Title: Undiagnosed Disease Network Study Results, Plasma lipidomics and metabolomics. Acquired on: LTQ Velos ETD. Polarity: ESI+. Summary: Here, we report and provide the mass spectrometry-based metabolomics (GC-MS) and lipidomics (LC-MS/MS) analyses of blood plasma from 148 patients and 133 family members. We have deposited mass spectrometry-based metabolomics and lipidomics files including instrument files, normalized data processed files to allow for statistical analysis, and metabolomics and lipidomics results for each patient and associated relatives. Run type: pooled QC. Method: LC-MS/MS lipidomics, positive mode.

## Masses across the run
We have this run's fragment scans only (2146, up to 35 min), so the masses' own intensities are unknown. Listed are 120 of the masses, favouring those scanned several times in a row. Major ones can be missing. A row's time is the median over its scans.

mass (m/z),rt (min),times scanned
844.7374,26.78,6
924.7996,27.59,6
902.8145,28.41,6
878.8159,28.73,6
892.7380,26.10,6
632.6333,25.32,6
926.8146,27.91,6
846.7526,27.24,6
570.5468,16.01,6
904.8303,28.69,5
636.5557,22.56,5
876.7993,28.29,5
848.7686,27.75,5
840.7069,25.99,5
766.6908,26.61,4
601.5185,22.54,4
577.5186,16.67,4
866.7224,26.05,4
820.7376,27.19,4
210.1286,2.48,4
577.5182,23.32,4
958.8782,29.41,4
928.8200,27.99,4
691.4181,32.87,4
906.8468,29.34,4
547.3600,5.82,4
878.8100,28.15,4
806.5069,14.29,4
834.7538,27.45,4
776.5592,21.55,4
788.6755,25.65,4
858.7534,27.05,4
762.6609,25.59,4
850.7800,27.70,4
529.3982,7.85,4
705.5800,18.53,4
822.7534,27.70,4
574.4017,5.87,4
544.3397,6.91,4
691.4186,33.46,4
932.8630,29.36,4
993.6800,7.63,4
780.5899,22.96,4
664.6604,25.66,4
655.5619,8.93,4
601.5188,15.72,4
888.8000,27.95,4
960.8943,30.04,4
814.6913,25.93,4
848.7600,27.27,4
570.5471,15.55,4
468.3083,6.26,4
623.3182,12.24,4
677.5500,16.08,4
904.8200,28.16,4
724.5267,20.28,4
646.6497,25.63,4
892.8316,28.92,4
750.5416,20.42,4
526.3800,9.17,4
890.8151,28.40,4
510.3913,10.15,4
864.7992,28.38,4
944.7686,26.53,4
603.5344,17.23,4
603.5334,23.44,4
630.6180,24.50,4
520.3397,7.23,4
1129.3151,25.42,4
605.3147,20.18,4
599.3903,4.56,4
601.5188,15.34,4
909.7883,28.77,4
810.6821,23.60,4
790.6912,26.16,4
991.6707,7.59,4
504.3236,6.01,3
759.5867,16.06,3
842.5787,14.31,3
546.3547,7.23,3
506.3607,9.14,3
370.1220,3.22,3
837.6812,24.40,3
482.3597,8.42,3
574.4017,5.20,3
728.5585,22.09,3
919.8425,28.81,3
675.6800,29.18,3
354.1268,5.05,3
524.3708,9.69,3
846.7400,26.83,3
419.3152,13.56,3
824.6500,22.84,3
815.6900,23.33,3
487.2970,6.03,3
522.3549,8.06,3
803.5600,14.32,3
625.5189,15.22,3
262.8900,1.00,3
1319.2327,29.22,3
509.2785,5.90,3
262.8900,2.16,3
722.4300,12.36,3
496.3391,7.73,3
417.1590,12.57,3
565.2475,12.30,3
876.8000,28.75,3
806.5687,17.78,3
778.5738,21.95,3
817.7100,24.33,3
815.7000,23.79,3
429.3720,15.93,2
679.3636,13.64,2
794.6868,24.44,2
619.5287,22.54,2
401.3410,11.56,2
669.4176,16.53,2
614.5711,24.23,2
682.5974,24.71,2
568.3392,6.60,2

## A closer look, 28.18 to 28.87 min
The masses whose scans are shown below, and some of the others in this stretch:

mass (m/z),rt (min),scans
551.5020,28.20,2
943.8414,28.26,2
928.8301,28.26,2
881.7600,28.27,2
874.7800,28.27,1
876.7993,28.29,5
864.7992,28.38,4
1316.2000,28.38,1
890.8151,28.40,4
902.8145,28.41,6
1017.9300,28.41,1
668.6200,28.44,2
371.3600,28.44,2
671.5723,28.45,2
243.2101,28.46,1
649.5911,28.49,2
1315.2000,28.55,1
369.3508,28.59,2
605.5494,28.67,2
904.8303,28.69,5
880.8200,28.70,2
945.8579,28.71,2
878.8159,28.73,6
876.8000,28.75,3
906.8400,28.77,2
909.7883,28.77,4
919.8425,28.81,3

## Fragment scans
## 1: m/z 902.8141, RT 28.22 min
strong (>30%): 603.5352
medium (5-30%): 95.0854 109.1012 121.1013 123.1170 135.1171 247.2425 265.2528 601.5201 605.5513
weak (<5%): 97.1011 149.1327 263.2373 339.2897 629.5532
Lipid: TG 54:3 (C57H104O6, [M+NH4]+). Sum composition; the individual chains are not resolved.
Peaks:
  95.0854 = C7H11+
  97.1011 = C7H13+
  109.1012 = C8H13+
  121.1013 = C9H13+
  123.1170 = C9H15+
  135.1171 = C10H15+
  149.1327 = C11H17+
  247.2425 = C18H31+
  263.2373 = C18H31O+
  265.2528 = C18H33O+
  339.2897 = C21H39O3+
  601.5201 = C39H69O4+
  603.5352 = C39H71O4+
  605.5513 = C39H73O4+
  629.5532 = C41H73O4+

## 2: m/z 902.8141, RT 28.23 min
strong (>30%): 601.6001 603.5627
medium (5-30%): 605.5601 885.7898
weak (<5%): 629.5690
Ion formula C57H108NO6+; adduct and structure open. A better scan would help confirm this.

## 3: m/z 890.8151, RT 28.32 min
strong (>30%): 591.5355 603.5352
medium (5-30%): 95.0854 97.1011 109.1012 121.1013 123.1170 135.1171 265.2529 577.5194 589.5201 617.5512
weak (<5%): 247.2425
[M+NH4]+ of TG 53:2, C56H104O6 (rule-based lipid annotation).
Peaks:
  95.0854 = C7H11+
  97.1011 = C7H13+
  109.1012 = C8H13+
  121.1013 = C9H13+
  123.1170 = C9H15+
  135.1171 = C10H15+
  247.2425 = C18H31+
  265.2529 = C18H33O+
  577.5194 = C37H69O4+
  589.5201 = C38H69O4+
  591.5355 = C38H71O4+
  603.5352 = C39H71O4+
  617.5512 = C40H73O4+

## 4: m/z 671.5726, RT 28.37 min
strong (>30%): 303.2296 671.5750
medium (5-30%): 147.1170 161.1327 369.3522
Tentative: CE 18:2 (C45H76O2, [M+Na]+).
Peaks:
  161.1327 = C12H17+
  303.2296 = C18H32NaO2+
  369.3522 = C27H45+
  671.5750 = C45H76NaO2+ (precursor)

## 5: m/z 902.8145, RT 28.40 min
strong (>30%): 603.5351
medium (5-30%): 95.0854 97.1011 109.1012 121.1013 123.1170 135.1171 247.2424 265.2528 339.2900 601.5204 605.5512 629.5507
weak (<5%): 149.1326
Lipid: TG 54:3 (C57H104O6, [M+NH4]+).
Peaks:
  95.0854 = C7H11+
  97.1011 = C7H13+
  109.1012 = C8H13+
  121.1013 = C9H13+
  123.1170 = C9H15+
  135.1171 = C10H15+
  149.1326 = C11H17+
  247.2424 = C18H31+
  265.2528 = C18H33O+
  339.2900 = C21H39O3+
  601.5204 = C39H69O4+
  603.5351 = C39H71O4+
  605.5512 = C39H73O4+
  629.5507 = C41H73O4+

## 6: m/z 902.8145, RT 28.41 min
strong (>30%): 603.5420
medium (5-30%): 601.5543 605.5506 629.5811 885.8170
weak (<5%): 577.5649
Ion formula C57H108NO6+; adduct and structure open. (p = 1.00). Class: Glycerolipids.
Peaks:
  601.5543 = C40H73O3+
  605.5506 = C39H73O4+
  885.8170 = C57H107NO5+•

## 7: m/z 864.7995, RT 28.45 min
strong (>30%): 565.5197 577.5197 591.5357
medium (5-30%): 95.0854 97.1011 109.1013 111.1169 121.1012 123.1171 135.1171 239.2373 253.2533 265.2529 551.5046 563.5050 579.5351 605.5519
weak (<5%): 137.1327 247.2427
triacylglycerol; TG 51:1; C54H102O6; [M+NH4]+. Only the total of carbons and double bonds is known.
Peaks:
  95.0854 = C7H11+
  97.1011 = C7H13+
  109.1013 = C8H13+
  111.1169 = C8H15+
  121.1012 = C9H13+
  123.1171 = C9H15+
  135.1171 = C10H15+
  137.1327 = C10H17+
  239.2373 = C16H31O+
  247.2427 = C18H31+
  253.2533 = C17H33O+
  265.2529 = C18H33O+
  551.5046 = C35H67O4+
  563.5050 = C36H67O4+
  565.5197 = C36H69O4+
  577.5197 = C37H69O4+
  579.5351 = C37H71O4+
  591.5357 = C38H71O4+
  605.5519 = C39H73O4+

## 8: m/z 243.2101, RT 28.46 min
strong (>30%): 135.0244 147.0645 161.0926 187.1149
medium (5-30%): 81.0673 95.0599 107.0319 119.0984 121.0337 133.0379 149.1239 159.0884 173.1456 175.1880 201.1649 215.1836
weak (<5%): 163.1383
Ion formula C18H27+; adduct and structure open. A better scan would help confirm this. Much of the strong signal is not assigned to this ion.

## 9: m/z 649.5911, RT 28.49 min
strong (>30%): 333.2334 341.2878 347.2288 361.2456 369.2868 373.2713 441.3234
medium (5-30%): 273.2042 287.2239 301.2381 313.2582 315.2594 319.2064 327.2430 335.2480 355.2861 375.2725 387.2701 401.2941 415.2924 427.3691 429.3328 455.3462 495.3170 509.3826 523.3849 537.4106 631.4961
Appears at about the same time as scan 4, and together they fit one molecule, C45H76O2, as [M+Na]+ there and [M+H]+ here. So this ion is probably C45H77O2+.

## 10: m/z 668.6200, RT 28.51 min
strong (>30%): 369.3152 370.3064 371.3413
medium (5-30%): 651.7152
Ion formula probably C41H82NO5+. A better scan would help confirm this.

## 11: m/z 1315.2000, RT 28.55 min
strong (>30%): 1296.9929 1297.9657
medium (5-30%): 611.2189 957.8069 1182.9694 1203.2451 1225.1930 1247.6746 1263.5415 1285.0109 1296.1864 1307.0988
Ion formula C90H156NO4+; adduct and structure open. Another ion of the same compound would help confirm this. Much of the strong signal is not assigned to this ion.

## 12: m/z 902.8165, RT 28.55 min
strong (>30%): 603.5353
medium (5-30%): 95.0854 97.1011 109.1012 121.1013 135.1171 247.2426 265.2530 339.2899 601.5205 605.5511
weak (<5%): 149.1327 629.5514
Lipid: TG 54:3 (C57H104O6, [M+NH4]+).
Peaks:
  95.0854 = C7H11+
  97.1011 = C7H13+
  109.1012 = C8H13+
  121.1013 = C9H13+
  135.1171 = C10H15+
  149.1327 = C11H17+
  247.2426 = C18H31+
  265.2530 = C18H33O+
  339.2899 = C21H39O3+
  601.5205 = C39H69O4+
  603.5353 = C39H71O4+
  605.5511 = C39H73O4+
  629.5514 = C41H73O4+

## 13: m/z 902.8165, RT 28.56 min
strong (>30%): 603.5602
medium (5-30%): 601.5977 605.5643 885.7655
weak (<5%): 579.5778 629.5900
Ion formula C57H108NO6+; adduct and structure open. (p = 0.99).
Peaks:
  603.5602 = C39H73NO3+•
  629.5900 = C42H77O3+

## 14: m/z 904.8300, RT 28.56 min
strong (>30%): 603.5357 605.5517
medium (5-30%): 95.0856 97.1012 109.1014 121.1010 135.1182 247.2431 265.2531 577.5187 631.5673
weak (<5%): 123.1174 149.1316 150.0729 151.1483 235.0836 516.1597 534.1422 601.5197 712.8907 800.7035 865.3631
Lipid: TG 54:2 (C57H106O6, [M+NH4]+). Sum composition; the individual chains are not resolved.
Peaks:
  95.0856 = C7H11+
  97.1012 = C7H13+
  109.1014 = C8H13+
  121.1010 = C9H13+
  123.1174 = C9H15+
  151.1483 = C11H19+
  247.2431 = C18H31+
  265.2531 = C18H33O+
  577.5187 = C37H69O4+
  603.5357 = C39H71O4+
  605.5517 = C39H73O4+
  631.5673 = C41H75O4+

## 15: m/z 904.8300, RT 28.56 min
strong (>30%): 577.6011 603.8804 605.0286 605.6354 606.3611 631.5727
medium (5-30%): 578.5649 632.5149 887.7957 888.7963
Ion formula probably C57H110NO6+.

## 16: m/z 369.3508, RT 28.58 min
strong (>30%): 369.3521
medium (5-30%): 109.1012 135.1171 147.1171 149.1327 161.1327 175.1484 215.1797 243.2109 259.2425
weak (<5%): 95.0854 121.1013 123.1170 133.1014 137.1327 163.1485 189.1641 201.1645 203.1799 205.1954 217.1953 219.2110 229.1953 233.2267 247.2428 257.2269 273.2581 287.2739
Ion formula C27H45+; adduct and structure open. (p = 1.00).
Peaks:
  95.0854 = C7H11+
  109.1012 = C8H13+
  121.1013 = C9H13+
  123.1170 = C9H15+
  133.1014 = C10H13+
  135.1171 = C10H15+
  137.1327 = C10H17+
  147.1171 = C11H15+
  149.1327 = C11H17+
  161.1327 = C12H17+
  163.1485 = C12H19+
  175.1484 = C13H19+
  189.1641 = C14H21+
  201.1645 = C15H21+
  203.1799 = C15H23+
  205.1954 = C15H25+
  215.1797 = C16H23+
  217.1953 = C16H25+
  219.2110 = C16H27+
  229.1953 = C17H25+
  233.2267 = C17H29+
  243.2109 = C18H27+
  247.2428 = C18H31+
  257.2269 = C19H29+
  259.2425 = C19H31+
  273.2581 = C20H33+ loss of C7H12
  287.2739 = C21H35+ loss of C6H10
  369.3521 = C27H45+ (precursor)

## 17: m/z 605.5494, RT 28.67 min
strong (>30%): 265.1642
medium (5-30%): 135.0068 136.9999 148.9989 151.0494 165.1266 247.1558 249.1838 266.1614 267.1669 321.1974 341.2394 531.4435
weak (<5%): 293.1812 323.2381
Ion formula C39H73O4+; adduct and structure open. A better scan would help confirm this. Much of the strong signal is not assigned to this ion.

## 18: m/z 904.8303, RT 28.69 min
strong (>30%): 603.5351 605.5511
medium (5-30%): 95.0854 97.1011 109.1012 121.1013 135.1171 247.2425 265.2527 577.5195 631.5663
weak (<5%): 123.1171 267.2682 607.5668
Level 3: TG 54:2 | C57H106O6 | [M+NH4]+. Sum composition; the individual chains are not resolved.
Peaks:
  95.0854 = C7H11+
  97.1011 = C7H13+
  109.1012 = C8H13+
  121.1013 = C9H13+
  123.1171 = C9H15+
  135.1171 = C10H15+
  247.2425 = C18H31+
  265.2527 = C18H33O+
  267.2682 = C18H35O+
  577.5195 = C37H69O4+
  603.5351 = C39H71O4+
  605.5511 = C39H73O4+
  607.5668 = C39H75O4+
  631.5663 = C41H75O4+

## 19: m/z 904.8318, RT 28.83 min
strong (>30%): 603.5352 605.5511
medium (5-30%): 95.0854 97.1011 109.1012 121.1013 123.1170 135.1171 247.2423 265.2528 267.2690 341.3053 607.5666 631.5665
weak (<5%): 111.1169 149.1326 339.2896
Level 3: TG 54:2 | C57H106O6 | [M+NH4]+.
Peaks:
  95.0854 = C7H11+
  97.1011 = C7H13+
  109.1012 = C8H13+
  111.1169 = C8H15+
  121.1013 = C9H13+
  123.1170 = C9H15+
  135.1171 = C10H15+
  149.1326 = C11H17+
  247.2423 = C18H31+
  265.2528 = C18H33O+
  267.2690 = C18H35O+
  339.2896 = C21H39O3+
  341.3053 = C21H41O3+
  603.5352 = C39H71O4+
  605.5511 = C39H73O4+
  607.5666 = C39H75O4+
  631.5665 = C41H75O4+

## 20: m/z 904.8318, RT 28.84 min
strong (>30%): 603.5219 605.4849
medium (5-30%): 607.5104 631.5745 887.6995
Ion formula probably C57H110NO6+. Much of the strong signal is not assigned to this ion.

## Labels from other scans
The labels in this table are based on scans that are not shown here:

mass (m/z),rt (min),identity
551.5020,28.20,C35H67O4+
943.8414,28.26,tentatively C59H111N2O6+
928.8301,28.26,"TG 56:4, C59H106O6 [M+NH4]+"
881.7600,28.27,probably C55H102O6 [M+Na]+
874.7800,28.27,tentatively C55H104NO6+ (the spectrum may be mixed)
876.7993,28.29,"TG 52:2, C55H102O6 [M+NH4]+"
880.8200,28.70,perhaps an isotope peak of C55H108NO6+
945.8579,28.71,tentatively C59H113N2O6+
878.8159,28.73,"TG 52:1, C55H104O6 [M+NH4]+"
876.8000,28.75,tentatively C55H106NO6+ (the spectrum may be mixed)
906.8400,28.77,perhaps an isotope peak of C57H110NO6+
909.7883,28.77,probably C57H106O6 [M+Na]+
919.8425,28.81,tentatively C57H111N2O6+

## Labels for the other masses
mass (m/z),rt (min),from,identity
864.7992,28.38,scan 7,"TG 51:1, C54H102O6 [M+NH4]+"
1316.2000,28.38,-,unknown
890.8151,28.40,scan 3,"TG 53:2, C56H104O6 [M+NH4]+"
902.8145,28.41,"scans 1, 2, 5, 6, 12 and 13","TG 54:3, C57H104O6 [M+NH4]+"
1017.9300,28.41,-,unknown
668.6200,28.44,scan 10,tentatively C41H82NO5+
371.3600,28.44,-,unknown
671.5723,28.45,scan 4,"tentatively CE 18:2 or an isomer, C45H76O2 [M+Na]+"
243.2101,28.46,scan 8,probably C18H27+ (the spectrum may be mixed)
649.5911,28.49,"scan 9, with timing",probably [M+H]+ of the molecule that gives 671.5723 (tentatively CE 18:2 or an isomer)
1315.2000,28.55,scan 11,probably C90H156NO4+ (the spectrum may be mixed)
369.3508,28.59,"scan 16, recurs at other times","C27H45+ (perhaps background, or a peak's tail)"
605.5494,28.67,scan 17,probably C39H73O4+ (the spectrum may be mixed)
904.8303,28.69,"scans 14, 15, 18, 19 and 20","TG 54:2, C57H106O6 [M+NH4]+"

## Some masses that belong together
- At 28.45 min, 2 masses probably come from one molecule, tentatively CE 18:2 or an isomer (C45H76O2): 671.5723 [M+Na]+ and 649.5911 [M+H]+.